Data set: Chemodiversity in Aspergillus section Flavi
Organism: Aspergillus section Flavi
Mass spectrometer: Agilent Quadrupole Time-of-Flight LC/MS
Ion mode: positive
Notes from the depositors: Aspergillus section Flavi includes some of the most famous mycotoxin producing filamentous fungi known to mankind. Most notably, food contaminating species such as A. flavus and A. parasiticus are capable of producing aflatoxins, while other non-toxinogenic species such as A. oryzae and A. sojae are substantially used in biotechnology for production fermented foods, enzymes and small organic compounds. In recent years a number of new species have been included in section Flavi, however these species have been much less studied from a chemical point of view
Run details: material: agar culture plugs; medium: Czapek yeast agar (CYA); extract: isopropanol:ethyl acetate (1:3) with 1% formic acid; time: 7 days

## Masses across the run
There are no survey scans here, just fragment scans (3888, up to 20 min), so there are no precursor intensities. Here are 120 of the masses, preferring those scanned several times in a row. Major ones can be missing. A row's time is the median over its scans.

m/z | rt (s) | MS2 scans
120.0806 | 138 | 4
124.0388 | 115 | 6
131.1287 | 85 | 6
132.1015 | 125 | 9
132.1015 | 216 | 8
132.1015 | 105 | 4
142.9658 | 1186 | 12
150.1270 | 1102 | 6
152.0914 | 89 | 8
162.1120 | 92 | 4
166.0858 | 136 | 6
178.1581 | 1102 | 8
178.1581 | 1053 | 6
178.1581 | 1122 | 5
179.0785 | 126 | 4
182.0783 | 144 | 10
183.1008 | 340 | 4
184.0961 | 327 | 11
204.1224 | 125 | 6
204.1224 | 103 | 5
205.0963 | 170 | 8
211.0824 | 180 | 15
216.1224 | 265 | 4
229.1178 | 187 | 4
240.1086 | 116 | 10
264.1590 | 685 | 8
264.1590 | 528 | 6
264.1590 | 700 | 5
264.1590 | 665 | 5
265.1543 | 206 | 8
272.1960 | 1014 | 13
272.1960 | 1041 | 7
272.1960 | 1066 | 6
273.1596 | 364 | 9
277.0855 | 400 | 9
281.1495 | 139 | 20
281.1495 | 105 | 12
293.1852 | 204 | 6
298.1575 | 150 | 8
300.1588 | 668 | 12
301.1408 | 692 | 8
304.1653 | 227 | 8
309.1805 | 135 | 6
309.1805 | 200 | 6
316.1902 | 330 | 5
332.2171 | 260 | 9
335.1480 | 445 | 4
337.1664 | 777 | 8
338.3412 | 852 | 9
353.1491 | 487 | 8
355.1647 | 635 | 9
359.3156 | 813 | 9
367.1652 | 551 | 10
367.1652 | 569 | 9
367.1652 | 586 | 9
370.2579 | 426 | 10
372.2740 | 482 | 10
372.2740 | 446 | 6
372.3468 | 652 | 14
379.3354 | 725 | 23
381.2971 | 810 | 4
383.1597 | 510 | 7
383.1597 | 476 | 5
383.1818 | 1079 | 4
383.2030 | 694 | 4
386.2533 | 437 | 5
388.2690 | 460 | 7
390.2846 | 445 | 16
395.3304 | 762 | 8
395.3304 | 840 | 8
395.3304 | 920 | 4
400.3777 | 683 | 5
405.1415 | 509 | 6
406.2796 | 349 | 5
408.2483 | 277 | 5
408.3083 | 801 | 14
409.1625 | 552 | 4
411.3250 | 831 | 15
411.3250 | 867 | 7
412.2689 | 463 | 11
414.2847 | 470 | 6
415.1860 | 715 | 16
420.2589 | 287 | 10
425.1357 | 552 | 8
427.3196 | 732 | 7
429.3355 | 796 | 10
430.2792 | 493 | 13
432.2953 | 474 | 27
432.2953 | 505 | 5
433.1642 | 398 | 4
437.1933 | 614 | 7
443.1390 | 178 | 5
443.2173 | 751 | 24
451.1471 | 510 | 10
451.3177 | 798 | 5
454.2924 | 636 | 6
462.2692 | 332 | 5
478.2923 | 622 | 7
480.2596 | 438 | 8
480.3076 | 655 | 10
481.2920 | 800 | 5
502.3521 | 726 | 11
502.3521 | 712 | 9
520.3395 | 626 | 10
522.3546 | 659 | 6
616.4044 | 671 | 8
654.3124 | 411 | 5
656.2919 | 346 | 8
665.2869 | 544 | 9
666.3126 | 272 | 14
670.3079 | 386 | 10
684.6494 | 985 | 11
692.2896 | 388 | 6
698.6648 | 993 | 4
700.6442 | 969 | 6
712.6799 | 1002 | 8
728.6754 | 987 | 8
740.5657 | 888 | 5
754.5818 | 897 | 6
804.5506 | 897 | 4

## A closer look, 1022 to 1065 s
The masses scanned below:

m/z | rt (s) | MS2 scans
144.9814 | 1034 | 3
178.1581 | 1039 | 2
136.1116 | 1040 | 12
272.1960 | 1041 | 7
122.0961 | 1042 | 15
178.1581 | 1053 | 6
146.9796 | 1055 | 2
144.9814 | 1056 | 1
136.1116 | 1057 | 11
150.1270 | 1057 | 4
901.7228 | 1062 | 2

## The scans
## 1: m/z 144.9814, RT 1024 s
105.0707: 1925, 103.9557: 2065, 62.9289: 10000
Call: C2H7ClO3P+; most likely C2H6ClO3P as [M+H]+. No structure assigned. Much of the strong signal is not assigned to this ion.

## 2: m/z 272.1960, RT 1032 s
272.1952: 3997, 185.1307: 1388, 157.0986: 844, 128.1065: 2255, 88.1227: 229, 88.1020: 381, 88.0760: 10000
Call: C13H26N3O3+; most likely C13H25N3O3 as [M+H]+. No structure assigned. This scan alone may not settle the call.
Peaks:
  272.1952: C13H26N3O3+ (precursor)
  128.1065: C7H14NO+
  88.0760: C4H10NO+

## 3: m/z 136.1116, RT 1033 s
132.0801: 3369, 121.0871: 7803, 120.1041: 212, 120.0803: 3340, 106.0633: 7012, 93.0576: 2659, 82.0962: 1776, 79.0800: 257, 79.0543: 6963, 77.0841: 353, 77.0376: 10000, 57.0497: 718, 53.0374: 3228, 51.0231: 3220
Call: Ion formula C9H14N+; adduct and structure open. This scan alone may not settle the call.
Peaks:
  120.0803: C8H10N+ (loss of CH4)
  93.0576: C6H7N+•
  79.0543: C6H7+ (loss of C3H7N)
  77.0376: C6H5+ (loss of C3H9N)
  51.0231: C4H3+ (loss of C5H11N)

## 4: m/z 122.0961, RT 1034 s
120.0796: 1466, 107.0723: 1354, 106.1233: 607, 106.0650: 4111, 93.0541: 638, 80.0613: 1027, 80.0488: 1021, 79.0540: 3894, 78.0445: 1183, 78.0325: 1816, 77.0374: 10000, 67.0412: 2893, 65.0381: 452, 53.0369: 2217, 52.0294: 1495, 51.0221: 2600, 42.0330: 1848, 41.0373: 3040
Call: C8H12N+; most likely C8H11N as [M+H]+. No structure assigned. This scan alone may not settle the call.
Peaks:
  107.0723: C7H9N+•
  106.0650: C7H8N+ (loss of CH4)
  80.0488: C5H6N+ (loss of C3H6)
  79.0540: C6H7+ (loss of C2H5N)
  77.0374: C6H5+ (loss of C2H7N)
  65.0381: C5H5+ (loss of C3H7N)
  51.0221: C4H3+ (loss of C4H9N)
  42.0330: C2H4N+ (loss of C6H8)
Possible structures for C8H11N [M+H]+ (probability):
  2,4,6-Trimethylpyridine, Cc1cc(C)nc(C)c1, p=28%
  2,3,5-Trimethylpyridine, Cc1cnc(C)c(C)c1, p=8%
  2,3,6-trimethylpyridine, Cc1ccc(C)c(C)n1, p=8%
  2,4,5-trimethylpyridine, Cc1cc(C)c(C)cn1, p=3%
  something else, p=53%

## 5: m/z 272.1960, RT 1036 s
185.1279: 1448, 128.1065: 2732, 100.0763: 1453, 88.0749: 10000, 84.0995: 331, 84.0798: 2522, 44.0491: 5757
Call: Tentative composition C13H26N3O3+. This scan alone may not settle the call.
Peaks:
  185.1279: C9H17N2O2+ (loss of C4H9NO)
  128.1065: C7H14NO+
  100.0763: C5H10NO+
  88.0749: C4H10NO+
  84.0798: C5H10N+
  44.0491: C2H6N+

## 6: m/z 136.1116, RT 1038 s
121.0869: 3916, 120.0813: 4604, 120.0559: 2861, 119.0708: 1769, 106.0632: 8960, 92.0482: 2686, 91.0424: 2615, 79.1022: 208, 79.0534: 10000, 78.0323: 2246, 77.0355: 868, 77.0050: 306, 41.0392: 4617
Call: Ion formula C9H14N+; adduct and structure open. This scan alone may not settle the call.

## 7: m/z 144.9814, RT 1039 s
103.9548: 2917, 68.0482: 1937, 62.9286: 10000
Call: C2H7ClO3P+; most likely C2H6ClO3P as [M+H]+. No structure assigned. Much of the strong signal is not assigned to this ion.

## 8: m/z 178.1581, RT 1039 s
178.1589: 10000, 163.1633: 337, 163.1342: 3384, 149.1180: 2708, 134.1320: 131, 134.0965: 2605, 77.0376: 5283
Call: C12H20N+; most likely C12H19N as [M+H]+. No structure assigned. This scan alone may not settle the call.
Peaks:
  178.1589: C12H20N+ (precursor)
  163.1342: C11H17N+•
  134.0965: C9H12N+ (loss of C3H8)
  77.0376: C6H5+

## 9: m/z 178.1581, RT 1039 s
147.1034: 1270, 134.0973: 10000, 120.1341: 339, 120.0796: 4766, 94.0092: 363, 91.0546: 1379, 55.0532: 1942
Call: Tentative composition C12H20N+. This scan alone may not settle the call.

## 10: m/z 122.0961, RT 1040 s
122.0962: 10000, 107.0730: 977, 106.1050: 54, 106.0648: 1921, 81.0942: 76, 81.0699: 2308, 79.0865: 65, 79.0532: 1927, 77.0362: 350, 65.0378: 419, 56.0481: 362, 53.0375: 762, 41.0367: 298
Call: Ion formula C8H12N+; adduct and structure open. This scan alone may not settle the call.
Peaks:
  122.0962: C8H12N+ (precursor)
  107.0730: C7H9N+•
  106.0648: C7H8N+ (loss of CH4)
  81.0699: C6H9+ (loss of C2H3N)
  79.0532: C6H7+ (loss of C2H5N)
  65.0378: C5H5+ (loss of C3H7N)
  53.0375: C4H5+ (loss of C4H7N)

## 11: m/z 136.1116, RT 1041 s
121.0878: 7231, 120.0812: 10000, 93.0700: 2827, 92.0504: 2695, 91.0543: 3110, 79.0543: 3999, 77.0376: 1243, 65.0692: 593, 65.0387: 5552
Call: Ion formula C9H14N+; adduct and structure open. This scan alone may not settle the call.
Peaks:
  121.0878: C8H11N+•
  120.0812: C8H10N+ (loss of CH4)
  93.0700: C7H9+ (loss of C2H5N)
  91.0543: C7H7+ (loss of C2H7N)
  79.0543: C6H7+ (loss of C3H7N)
  77.0376: C6H5+ (loss of C3H9N)
  65.0387: C5H5+ (loss of C4H9N)

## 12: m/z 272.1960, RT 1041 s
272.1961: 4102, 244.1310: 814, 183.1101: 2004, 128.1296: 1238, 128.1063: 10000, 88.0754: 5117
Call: By mass alone: 88.0754 C4H10NO+. Formula candidates: C13H26N3O3+ 0.39. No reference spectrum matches.

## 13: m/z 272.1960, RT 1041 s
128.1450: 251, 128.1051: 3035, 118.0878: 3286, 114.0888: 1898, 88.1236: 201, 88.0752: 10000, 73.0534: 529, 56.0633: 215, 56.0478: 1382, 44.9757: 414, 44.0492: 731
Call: By mass alone: 88.0752 C4H10NO+, 44.0492 C2H6N+. Formula: undetermined. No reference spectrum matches.

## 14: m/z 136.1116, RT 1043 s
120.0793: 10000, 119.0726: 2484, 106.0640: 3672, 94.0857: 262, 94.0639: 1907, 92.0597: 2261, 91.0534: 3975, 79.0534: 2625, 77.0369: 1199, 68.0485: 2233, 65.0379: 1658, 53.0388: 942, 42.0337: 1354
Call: Ion formula C9H14N+; adduct and structure open.
Peaks:
  106.0640: C7H8N+ (loss of C2H6)
  94.0639: C6H8N+ (loss of C3H6)
  91.0534: C7H7+ (loss of C2H7N)
  79.0534: C6H7+ (loss of C3H7N)
  68.0485: C4H6N+ (loss of C5H8)
  65.0379: C5H5+ (loss of C4H9N)
  53.0388: C4H5+ (loss of C5H9N)
  42.0337: C2H4N+ (loss of C7H10)

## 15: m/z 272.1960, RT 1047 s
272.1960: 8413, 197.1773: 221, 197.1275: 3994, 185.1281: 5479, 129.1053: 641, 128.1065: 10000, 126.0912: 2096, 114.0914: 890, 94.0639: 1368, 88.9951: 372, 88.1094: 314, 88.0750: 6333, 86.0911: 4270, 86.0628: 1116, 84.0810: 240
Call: Formula candidates: C13H26N3O3+ 0.68. The first would be C13H25N3O3 as [M+H]+. Assuming C13H26N3O3+: fragments: 197.1275 C10H17N2O2+, 185.1281 C9H17N2O2+, 128.1065 C7H14NO+, 126.0912 C7H12NO+, 114.0914 C6H12NO+, 88.0750 C4H10NO+. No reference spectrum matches.

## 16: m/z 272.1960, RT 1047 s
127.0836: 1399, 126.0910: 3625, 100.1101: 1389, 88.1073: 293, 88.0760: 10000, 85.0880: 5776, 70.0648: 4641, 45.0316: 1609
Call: Formula candidates: C13H26N3O3+ 0.72. The first would be C13H25N3O3 as [M+H]+. Assuming C13H26N3O3+: fragments: 126.0910 C7H12NO+, 88.0760 C4H10NO+, 70.0648 C4H8N+. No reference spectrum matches.

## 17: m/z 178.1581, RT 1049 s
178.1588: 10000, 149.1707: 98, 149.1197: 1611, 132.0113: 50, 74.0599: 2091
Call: Tentative composition C12H20N+. This scan alone may not settle the call.

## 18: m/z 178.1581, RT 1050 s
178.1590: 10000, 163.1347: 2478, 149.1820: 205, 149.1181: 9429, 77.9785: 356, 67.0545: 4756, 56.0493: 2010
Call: C12H20N+; most likely C12H19N as [M+H]+. No structure assigned.

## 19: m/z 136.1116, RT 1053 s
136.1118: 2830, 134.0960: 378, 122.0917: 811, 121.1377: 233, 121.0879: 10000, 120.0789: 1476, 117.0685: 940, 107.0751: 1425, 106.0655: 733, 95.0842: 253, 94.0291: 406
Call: Ion formula C9H14N+; adduct and structure open. This scan alone may not settle the call.
Peaks:
  136.1118: C9H14N+ (precursor)
  121.0879: C8H11N+•
  106.0655: C7H8N+ (loss of C2H6)

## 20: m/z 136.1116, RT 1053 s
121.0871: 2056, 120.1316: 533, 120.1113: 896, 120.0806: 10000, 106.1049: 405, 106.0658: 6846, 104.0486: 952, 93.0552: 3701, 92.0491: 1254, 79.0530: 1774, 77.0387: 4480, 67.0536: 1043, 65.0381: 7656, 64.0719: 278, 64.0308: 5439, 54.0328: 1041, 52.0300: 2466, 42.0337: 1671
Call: Ion formula C9H14N+; adduct and structure open. This scan alone may not settle the call.
Peaks:
  120.0806: C8H10N+ (loss of CH4)
  106.0658: C7H8N+ (loss of C2H6)
  92.0491: C6H6N+ (loss of C3H8)
  79.0530: C6H7+ (loss of C3H7N)
  77.0387: C6H5+ (loss of C3H9N)
  67.0536: C5H7+ (loss of C4H7N)
  65.0381: C5H5+ (loss of C4H9N)
  64.0308: C5H4+•
  54.0328: C3H4N+ (loss of C6H10)
  42.0337: C2H4N+ (loss of C7H10)

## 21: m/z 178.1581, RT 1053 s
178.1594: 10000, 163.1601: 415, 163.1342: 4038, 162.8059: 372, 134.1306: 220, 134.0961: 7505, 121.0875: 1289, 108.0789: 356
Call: C12H20N+; most likely C12H19N as [M+H]+. No structure assigned. This scan alone may not settle the call.
Peaks:
  178.1594: C12H20N+ (precursor)
  163.1342: C11H17N+•
  134.0961: C9H12N+ (loss of C3H8)
  121.0875: C8H11N+•
Possible structures for C12H19N [M+H]+ (probability):
  5-ethyl-N-methyl-2-propan-2-ylaniline, CCc1ccc(C(C)C)c(NC)c1, p=23%
  1-ethyl-2-ethylidene-5-propan-2-ylpyridine, CC=C1C=CC(C(C)C)=CN1CC, p=6%
  1,2-diethyl-3,5-dimethyl-6-methylidenepyridine, C=C1C(C)=CC(C)=C(CC)N1CC, p=4%
  something else, p=67%

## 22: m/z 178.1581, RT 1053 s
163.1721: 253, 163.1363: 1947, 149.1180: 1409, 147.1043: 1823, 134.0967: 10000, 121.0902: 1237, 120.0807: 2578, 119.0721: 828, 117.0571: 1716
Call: C12H20N+; most likely C12H19N as [M+H]+. No structure assigned.
Peaks:
  134.0967: C9H12N+ (loss of C3H8)
  120.0807: C8H10N+ (loss of C4H10)

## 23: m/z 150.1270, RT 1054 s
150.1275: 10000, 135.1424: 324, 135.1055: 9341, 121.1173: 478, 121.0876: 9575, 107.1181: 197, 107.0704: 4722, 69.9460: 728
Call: Ion formula C10H16N+; adduct and structure open. This scan alone may not settle the call.

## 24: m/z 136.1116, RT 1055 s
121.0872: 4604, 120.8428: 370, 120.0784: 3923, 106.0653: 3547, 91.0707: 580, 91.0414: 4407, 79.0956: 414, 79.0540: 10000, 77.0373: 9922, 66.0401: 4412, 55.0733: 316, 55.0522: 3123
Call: Ion formula C9H14N+; adduct and structure open. This scan alone may not settle the call.

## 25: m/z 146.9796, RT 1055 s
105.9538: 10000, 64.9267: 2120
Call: Reads as inorganic or metal-containing ion.

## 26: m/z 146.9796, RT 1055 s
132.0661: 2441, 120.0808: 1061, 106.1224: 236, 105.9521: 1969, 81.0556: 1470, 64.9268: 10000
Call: Reads as inorganic or metal-containing ion.

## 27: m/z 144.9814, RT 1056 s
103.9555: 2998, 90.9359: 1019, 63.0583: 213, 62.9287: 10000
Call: Tentative composition C2H7ClO3P+. This scan alone may not settle the call. Much of the strong signal is not assigned to this ion.

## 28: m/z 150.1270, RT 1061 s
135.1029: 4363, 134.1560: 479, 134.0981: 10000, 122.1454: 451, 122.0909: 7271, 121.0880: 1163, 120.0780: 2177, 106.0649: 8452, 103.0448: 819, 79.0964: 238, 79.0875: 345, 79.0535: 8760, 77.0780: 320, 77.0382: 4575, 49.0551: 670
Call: Ion formula C10H16N+; adduct and structure open. This scan alone may not settle the call.
Peaks:
  121.0880: C8H11N+•
  106.0649: C7H8N+ (loss of C3H8)
  79.0535: C6H7+ (loss of C4H9N)
  77.0382: C6H5+ (loss of C4H11N)

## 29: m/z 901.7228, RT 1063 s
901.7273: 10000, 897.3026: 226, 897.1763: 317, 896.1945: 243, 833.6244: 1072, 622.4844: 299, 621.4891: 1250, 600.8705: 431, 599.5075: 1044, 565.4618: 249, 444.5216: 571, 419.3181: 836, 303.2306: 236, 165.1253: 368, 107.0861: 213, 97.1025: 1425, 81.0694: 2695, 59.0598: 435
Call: Tentative composition C57H98NaO6+.

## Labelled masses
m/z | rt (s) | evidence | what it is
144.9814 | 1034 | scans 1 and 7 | probably C2H6ClO3P [M+H]+ (the spectrum may be mixed)
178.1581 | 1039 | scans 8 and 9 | probably C12H19N [M+H]+
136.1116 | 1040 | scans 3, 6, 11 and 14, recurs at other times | probably C9H14N+ (perhaps background, or a peak's tail)
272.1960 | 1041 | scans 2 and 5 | probably C13H25N3O3 [M+H]+
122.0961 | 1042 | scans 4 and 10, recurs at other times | probably C8H11N [M+H]+ (perhaps background, or a peak's tail)
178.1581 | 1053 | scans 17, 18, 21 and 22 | probably C12H19N [M+H]+
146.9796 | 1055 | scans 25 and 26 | probably an inorganic or metal-containing ion
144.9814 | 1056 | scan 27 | tentatively C2H7ClO3P+ (the spectrum may be mixed)
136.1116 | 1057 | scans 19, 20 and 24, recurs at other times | probably C9H14N+ (perhaps background, or a peak's tail)
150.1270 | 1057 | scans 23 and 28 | probably C10H16N+
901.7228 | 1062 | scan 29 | tentatively C57H98NaO6+